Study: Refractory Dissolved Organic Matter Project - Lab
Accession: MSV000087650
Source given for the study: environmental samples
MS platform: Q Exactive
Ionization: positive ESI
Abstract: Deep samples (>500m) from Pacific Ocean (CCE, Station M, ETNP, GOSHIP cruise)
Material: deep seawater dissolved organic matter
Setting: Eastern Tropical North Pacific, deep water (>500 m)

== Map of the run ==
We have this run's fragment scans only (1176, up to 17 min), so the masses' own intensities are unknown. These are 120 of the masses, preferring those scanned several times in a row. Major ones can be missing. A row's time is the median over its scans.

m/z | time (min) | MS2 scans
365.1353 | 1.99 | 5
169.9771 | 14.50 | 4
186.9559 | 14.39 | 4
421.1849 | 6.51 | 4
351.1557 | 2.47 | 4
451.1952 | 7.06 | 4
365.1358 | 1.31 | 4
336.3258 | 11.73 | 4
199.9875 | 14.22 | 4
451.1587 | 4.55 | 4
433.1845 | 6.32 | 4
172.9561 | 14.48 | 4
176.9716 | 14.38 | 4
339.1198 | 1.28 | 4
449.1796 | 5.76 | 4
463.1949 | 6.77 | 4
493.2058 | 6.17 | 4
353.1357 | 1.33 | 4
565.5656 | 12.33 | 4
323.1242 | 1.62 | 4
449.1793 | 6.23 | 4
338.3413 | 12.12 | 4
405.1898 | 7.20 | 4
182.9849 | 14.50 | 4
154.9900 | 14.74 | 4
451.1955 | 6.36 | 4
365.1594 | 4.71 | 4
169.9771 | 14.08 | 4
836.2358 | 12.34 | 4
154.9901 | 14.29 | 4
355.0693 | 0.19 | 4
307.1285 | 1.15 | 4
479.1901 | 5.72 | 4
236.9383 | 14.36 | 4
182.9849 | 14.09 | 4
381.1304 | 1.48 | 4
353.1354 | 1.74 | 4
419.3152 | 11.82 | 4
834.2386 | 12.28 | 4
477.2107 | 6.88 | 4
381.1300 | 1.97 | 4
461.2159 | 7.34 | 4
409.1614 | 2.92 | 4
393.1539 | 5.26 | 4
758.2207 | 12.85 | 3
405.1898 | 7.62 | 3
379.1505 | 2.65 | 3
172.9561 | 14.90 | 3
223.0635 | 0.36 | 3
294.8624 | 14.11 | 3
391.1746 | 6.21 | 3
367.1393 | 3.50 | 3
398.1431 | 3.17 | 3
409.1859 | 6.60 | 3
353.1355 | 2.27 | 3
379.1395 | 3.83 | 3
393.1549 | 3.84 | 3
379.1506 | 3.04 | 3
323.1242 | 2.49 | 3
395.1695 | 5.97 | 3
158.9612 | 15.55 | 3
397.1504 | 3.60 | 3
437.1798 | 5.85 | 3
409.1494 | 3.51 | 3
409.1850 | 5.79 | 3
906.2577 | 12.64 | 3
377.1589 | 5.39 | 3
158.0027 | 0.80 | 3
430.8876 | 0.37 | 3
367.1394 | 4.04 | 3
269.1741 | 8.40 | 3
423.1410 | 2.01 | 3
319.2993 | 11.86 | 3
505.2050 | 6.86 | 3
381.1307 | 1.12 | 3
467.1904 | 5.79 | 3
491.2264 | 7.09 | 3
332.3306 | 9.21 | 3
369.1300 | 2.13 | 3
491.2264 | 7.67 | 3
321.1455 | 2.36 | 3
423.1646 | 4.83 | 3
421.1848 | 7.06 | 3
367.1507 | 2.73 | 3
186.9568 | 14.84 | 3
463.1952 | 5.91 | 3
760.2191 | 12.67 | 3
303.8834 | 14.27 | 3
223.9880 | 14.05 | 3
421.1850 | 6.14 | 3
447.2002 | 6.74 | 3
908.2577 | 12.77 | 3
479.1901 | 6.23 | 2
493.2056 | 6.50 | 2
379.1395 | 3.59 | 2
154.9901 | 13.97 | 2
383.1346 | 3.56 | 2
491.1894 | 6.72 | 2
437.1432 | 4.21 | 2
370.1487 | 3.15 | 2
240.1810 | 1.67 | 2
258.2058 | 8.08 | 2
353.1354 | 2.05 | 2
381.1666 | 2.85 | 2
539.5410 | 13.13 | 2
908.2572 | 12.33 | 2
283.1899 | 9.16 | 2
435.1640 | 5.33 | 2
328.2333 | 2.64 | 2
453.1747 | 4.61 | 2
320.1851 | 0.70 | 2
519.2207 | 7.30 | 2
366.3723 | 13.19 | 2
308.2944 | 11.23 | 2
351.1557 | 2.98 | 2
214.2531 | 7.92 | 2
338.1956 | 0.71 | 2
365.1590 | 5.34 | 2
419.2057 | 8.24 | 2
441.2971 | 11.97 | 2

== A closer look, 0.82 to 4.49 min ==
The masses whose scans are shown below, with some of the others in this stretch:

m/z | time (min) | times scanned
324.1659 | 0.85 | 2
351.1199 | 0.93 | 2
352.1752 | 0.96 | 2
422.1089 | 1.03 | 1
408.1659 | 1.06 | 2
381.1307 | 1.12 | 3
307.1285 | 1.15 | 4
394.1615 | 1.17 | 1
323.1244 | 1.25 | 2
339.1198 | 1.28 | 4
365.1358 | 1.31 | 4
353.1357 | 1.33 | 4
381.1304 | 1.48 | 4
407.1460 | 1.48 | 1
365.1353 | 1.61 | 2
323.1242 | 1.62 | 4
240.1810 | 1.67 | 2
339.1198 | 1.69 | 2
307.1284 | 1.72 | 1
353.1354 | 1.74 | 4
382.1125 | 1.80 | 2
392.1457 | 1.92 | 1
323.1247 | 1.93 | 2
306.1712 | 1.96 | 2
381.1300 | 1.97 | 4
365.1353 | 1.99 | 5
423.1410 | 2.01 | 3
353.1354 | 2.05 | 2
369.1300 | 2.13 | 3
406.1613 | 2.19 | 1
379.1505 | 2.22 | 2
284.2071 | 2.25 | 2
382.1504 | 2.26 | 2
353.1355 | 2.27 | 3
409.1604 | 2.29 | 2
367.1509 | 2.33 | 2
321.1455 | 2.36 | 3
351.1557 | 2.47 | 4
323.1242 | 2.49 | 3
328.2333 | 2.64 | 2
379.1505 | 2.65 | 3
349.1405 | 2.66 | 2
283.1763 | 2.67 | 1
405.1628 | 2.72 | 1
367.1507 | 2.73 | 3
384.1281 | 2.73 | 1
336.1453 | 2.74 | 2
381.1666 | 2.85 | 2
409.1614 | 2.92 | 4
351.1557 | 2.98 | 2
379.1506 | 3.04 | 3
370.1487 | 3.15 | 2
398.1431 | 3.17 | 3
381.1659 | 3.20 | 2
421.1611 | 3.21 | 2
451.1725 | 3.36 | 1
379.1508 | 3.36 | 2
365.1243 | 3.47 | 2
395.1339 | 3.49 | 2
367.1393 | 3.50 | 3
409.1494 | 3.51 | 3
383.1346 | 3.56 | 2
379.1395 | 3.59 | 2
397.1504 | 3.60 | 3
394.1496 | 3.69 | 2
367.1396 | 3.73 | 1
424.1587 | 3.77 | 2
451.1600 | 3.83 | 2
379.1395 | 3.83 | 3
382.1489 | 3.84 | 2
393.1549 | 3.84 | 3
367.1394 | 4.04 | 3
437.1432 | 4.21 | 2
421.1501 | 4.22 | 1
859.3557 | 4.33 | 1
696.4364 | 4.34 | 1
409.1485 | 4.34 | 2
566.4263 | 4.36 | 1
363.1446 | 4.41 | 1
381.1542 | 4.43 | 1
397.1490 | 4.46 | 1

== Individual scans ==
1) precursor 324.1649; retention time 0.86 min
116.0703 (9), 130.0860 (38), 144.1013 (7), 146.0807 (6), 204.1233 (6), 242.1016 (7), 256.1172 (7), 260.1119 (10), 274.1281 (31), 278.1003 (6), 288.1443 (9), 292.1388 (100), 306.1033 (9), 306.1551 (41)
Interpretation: Fragments: 292.1388 C12H22NO7+, 274.1281 C12H20NO6+, 260.1119 C11H18NO6+, 130.0860 C6H12NO2+. Ion C13H26NO8+, likely [M+H]+ of C13H25NO8; structure open. Likely class: Organooxygen compounds.

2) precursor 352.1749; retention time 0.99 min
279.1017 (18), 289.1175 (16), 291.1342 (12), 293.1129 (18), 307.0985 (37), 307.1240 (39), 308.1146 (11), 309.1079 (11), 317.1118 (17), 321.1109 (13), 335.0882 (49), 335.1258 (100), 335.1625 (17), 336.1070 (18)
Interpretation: Reads as metal adduct ion.

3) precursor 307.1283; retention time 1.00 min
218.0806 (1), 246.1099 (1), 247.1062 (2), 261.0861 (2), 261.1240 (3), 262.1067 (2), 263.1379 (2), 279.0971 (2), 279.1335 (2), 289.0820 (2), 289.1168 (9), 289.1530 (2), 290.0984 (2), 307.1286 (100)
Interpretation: Composition C15H19N2O5+; not identified further.

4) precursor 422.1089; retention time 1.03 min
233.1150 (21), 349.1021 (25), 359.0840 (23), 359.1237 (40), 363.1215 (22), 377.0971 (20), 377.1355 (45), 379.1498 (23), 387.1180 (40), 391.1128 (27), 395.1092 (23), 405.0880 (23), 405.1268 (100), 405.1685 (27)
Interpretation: No annotation.

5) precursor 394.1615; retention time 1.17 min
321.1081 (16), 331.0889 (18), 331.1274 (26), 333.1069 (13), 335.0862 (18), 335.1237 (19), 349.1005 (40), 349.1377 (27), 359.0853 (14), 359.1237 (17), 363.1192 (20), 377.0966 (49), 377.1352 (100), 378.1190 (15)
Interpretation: Mass differences fit NH3 to 377.1352, CH5N to 363.1192, H2O + NH3 to 359.1237.

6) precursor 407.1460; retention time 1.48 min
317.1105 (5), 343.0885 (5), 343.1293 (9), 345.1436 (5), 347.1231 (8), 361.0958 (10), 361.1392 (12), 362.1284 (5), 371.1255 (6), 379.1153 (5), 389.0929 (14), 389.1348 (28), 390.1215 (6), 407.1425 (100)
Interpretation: Mass differences fit H2O to 389.1348, 2 H2O to 371.1255, CH2O2 to 361.1392, CH2O2 + H2O to 343.1293.

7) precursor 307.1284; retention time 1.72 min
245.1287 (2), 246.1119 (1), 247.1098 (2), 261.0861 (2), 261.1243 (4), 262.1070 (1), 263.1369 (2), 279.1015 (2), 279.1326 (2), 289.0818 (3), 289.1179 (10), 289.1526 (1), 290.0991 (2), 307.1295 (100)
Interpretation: Composition C15H19N2O5+; not identified further.

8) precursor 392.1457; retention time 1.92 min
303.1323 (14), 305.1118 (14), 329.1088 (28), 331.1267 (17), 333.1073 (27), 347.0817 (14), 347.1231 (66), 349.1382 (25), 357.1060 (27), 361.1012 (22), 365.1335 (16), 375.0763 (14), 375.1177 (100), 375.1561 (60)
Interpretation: Mass differences fit NH3 to 375.1177, HCN to 365.1335, CH3NO to 347.1231.

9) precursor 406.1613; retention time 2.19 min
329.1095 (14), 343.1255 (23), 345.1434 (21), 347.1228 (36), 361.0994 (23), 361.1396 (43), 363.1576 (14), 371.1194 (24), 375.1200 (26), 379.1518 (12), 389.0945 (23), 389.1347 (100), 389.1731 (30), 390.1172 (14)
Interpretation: Mass differences fit NH3 to 389.1347, CH3NO to 361.1396.

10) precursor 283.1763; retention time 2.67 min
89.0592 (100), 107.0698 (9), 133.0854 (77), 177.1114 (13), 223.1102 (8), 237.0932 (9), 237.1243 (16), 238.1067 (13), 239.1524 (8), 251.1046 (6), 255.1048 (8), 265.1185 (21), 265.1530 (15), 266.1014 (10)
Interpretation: Low-mass fragments fit 133.0854 C6H13O3+, 107.0698 C4H11O3+, 89.0592 C4H9O2+. Often a marker: 133.0854 (polyethylene glycol unit), 89.0592 (polyethylene glycol unit); isomers are possible.

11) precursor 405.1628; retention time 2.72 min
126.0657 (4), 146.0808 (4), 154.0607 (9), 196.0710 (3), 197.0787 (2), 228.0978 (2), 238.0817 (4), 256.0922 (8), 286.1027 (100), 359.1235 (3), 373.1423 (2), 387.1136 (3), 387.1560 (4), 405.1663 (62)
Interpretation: Candidate ion formulas, none certain: C16H21N8O5+, score 0.10. Low-mass fragments fit 154.0607 C6H8N3O2+.

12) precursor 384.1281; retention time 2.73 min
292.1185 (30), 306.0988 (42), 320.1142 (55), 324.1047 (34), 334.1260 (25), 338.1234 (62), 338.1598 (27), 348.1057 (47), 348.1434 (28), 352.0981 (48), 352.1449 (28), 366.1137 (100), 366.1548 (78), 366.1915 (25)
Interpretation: Mass differences fit 2 H2O to 348.1057, CH2O2 to 338.1234.

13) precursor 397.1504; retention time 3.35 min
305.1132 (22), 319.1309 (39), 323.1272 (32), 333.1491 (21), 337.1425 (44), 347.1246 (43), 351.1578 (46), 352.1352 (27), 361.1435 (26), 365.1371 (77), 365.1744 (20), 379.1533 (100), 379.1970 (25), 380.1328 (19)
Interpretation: Reads as metal adduct ion.

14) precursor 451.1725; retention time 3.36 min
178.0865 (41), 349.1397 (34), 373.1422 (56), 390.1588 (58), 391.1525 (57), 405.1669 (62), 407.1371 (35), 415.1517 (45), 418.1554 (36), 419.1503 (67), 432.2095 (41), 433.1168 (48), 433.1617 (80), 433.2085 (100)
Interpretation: Mass differences fit H2O to 433.1617, 2 H2O to 415.1517, CH2O2 to 405.1669.

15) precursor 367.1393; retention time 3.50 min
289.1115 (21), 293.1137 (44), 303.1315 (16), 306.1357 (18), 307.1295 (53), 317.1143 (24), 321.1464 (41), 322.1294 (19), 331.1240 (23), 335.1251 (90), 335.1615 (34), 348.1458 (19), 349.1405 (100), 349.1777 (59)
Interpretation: Reads as metal adduct ion.

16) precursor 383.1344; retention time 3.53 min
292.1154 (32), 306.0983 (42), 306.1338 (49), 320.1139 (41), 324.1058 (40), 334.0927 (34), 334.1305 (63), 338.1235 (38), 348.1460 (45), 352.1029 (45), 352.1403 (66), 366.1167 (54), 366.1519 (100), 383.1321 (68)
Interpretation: Reads as metal adduct ion.

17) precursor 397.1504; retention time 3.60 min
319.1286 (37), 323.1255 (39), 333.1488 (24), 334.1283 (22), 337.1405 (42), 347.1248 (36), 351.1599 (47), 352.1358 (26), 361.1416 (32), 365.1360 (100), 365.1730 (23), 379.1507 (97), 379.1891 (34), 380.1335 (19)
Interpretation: Reads as metal adduct ion.

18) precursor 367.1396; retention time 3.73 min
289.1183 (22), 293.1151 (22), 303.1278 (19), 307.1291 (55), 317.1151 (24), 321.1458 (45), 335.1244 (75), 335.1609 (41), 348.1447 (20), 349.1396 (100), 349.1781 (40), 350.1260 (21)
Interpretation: Reads as metal adduct ion.

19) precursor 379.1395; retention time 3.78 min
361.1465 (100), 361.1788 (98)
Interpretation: Tentative composition C19H23O8+. A better scan would help confirm this.

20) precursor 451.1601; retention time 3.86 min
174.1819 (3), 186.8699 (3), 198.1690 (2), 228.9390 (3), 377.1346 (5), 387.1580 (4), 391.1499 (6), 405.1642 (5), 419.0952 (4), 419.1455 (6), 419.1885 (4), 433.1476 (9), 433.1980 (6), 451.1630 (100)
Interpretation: Candidate ion formulas, none certain: C23H23N4O6+, score 0.18.

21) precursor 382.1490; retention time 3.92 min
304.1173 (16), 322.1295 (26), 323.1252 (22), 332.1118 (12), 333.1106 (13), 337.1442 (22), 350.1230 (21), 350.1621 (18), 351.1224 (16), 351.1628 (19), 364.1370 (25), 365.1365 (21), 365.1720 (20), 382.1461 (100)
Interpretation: Mass differences fit H2O to 364.1370, CH4O to 350.1230.

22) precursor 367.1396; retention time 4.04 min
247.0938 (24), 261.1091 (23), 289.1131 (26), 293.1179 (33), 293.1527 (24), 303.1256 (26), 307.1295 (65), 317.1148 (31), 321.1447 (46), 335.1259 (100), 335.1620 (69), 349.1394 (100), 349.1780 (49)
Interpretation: Reads as metal adduct ion.

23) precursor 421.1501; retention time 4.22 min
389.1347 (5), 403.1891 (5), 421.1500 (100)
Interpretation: Tentative composition C21H25O9+. A better scan would help confirm this.

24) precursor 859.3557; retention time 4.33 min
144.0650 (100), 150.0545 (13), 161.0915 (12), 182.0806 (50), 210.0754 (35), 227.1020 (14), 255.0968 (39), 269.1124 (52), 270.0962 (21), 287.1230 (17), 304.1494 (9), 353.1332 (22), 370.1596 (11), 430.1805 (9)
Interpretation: Tentative composition C36H55N6O18+.

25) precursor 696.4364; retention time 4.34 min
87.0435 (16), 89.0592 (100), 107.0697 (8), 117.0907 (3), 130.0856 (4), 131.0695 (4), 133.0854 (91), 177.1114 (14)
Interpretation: Fragment formulas: 133.0854 C6H13O3+, 89.0592 C4H9O2+, 87.0435 C4H7O2+. Likely HO-PEG15-OH, OCCOCCOCCOCCOCCOCCOCCOCCOCCOCCOCCOCCOCCOCCOCCO (C30H62O16, [M+NH4]+). Likely class: Organooxygen compounds.
Chance of each structure for C30H62O16 [M+NH4]+: HO-PEG15-OH, OCCOCCOCCOCCOCCOCCOCCOCCOCCOCCOCCOCCOCCOCCOCCO: 89%; none of these: 11%

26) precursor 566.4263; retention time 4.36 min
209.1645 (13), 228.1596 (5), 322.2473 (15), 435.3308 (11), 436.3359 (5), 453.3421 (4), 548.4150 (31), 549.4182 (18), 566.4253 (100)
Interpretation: Ion C30H56N5O5+, likely [M+H]+ of C30H55N5O5; structure open.
Chance of each structure for C30H55N5O5 [M+H]+: O=C1CCCCCNC(=O)CCCCCNC(=O)CCCCCNC(=O)CCCCCNC(=O)CCCCCN1: 45%; none of these: 55%

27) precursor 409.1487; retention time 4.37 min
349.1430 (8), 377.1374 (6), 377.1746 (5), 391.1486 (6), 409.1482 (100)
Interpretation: Composition C20H25O9+; not identified further. A better scan would help confirm this.

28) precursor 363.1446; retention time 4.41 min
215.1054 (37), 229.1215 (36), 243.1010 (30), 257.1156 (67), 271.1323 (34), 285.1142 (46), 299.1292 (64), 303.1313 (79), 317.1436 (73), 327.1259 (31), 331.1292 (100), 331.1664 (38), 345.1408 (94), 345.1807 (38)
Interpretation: Mass differences fit CH2O2 + H2O to 299.1292.

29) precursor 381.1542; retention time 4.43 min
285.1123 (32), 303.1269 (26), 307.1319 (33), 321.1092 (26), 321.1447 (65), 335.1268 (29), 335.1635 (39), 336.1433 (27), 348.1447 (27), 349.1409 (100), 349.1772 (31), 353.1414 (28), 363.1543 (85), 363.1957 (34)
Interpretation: Composition C19H25O8+; not identified further. A better scan would help confirm this.

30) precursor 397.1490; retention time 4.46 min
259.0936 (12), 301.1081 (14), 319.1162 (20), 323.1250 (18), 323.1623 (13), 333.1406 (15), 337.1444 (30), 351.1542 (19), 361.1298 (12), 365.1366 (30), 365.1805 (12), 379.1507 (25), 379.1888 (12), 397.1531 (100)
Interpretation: Unknown.

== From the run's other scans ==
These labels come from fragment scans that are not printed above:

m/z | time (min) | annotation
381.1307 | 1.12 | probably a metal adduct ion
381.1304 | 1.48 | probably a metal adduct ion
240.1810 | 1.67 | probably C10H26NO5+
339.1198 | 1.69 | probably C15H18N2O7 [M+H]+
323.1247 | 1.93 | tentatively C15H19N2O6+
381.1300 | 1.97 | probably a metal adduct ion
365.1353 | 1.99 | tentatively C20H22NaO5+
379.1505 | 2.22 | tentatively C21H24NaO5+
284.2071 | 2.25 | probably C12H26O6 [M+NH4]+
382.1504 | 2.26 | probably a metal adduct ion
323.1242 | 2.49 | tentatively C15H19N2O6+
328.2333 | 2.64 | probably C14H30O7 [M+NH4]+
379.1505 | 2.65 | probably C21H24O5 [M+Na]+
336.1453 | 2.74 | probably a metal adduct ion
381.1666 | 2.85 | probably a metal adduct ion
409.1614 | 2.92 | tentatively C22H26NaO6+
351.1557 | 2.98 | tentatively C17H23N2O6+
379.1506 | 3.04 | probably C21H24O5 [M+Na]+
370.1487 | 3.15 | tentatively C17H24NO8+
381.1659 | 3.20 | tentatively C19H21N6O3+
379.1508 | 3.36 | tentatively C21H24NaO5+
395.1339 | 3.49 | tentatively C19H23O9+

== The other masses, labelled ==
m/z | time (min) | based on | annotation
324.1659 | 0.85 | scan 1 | probably C13H25NO8 [M+H]+
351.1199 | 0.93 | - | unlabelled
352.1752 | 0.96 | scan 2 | probably a metal adduct ion
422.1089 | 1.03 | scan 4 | unlabelled
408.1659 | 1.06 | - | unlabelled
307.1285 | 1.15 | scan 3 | C15H19N2O5+
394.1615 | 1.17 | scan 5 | unlabelled
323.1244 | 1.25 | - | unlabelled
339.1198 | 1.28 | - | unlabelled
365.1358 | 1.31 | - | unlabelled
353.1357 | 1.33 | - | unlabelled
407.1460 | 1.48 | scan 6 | unlabelled
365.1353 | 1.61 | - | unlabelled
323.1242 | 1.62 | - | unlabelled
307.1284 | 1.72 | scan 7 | C15H19N2O5+
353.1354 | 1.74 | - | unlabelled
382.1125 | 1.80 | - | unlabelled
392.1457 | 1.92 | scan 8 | unlabelled
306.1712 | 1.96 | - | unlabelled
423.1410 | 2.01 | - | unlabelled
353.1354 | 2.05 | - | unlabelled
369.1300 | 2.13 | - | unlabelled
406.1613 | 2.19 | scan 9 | unlabelled
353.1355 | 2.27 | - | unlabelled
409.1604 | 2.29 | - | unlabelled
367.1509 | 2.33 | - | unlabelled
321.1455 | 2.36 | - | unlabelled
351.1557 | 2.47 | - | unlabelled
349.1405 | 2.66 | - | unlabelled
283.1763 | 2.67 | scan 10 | unlabelled
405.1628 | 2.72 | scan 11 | unlabelled
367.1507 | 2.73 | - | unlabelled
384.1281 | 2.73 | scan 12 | unlabelled
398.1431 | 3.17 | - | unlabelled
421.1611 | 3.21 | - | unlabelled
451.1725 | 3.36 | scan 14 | unlabelled
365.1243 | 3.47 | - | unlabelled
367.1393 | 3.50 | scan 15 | probably a metal adduct ion
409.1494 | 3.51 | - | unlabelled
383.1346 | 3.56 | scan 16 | probably a metal adduct ion
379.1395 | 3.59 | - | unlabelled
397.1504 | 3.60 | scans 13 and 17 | probably a metal adduct ion
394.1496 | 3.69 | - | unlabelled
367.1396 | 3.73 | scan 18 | probably a metal adduct ion
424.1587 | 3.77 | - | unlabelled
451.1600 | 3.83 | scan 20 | unlabelled
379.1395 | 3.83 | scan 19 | tentatively C19H23O8+
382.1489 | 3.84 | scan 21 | unlabelled
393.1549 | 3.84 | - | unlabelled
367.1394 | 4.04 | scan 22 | probably a metal adduct ion
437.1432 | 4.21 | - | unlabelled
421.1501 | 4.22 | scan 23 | tentatively C21H25O9+
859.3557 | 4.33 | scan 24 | tentatively C36H55N6O18+
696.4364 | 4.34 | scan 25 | likely HO-PEG15-OH, C30H62O16 [M+NH4]+, usually a lab contaminant
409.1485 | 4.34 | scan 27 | probably C20H25O9+
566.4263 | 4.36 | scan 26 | probably C30H55N5O5 [M+H]+
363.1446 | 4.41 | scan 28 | unlabelled
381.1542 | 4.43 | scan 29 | probably C19H25O8+
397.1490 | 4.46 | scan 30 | unlabelled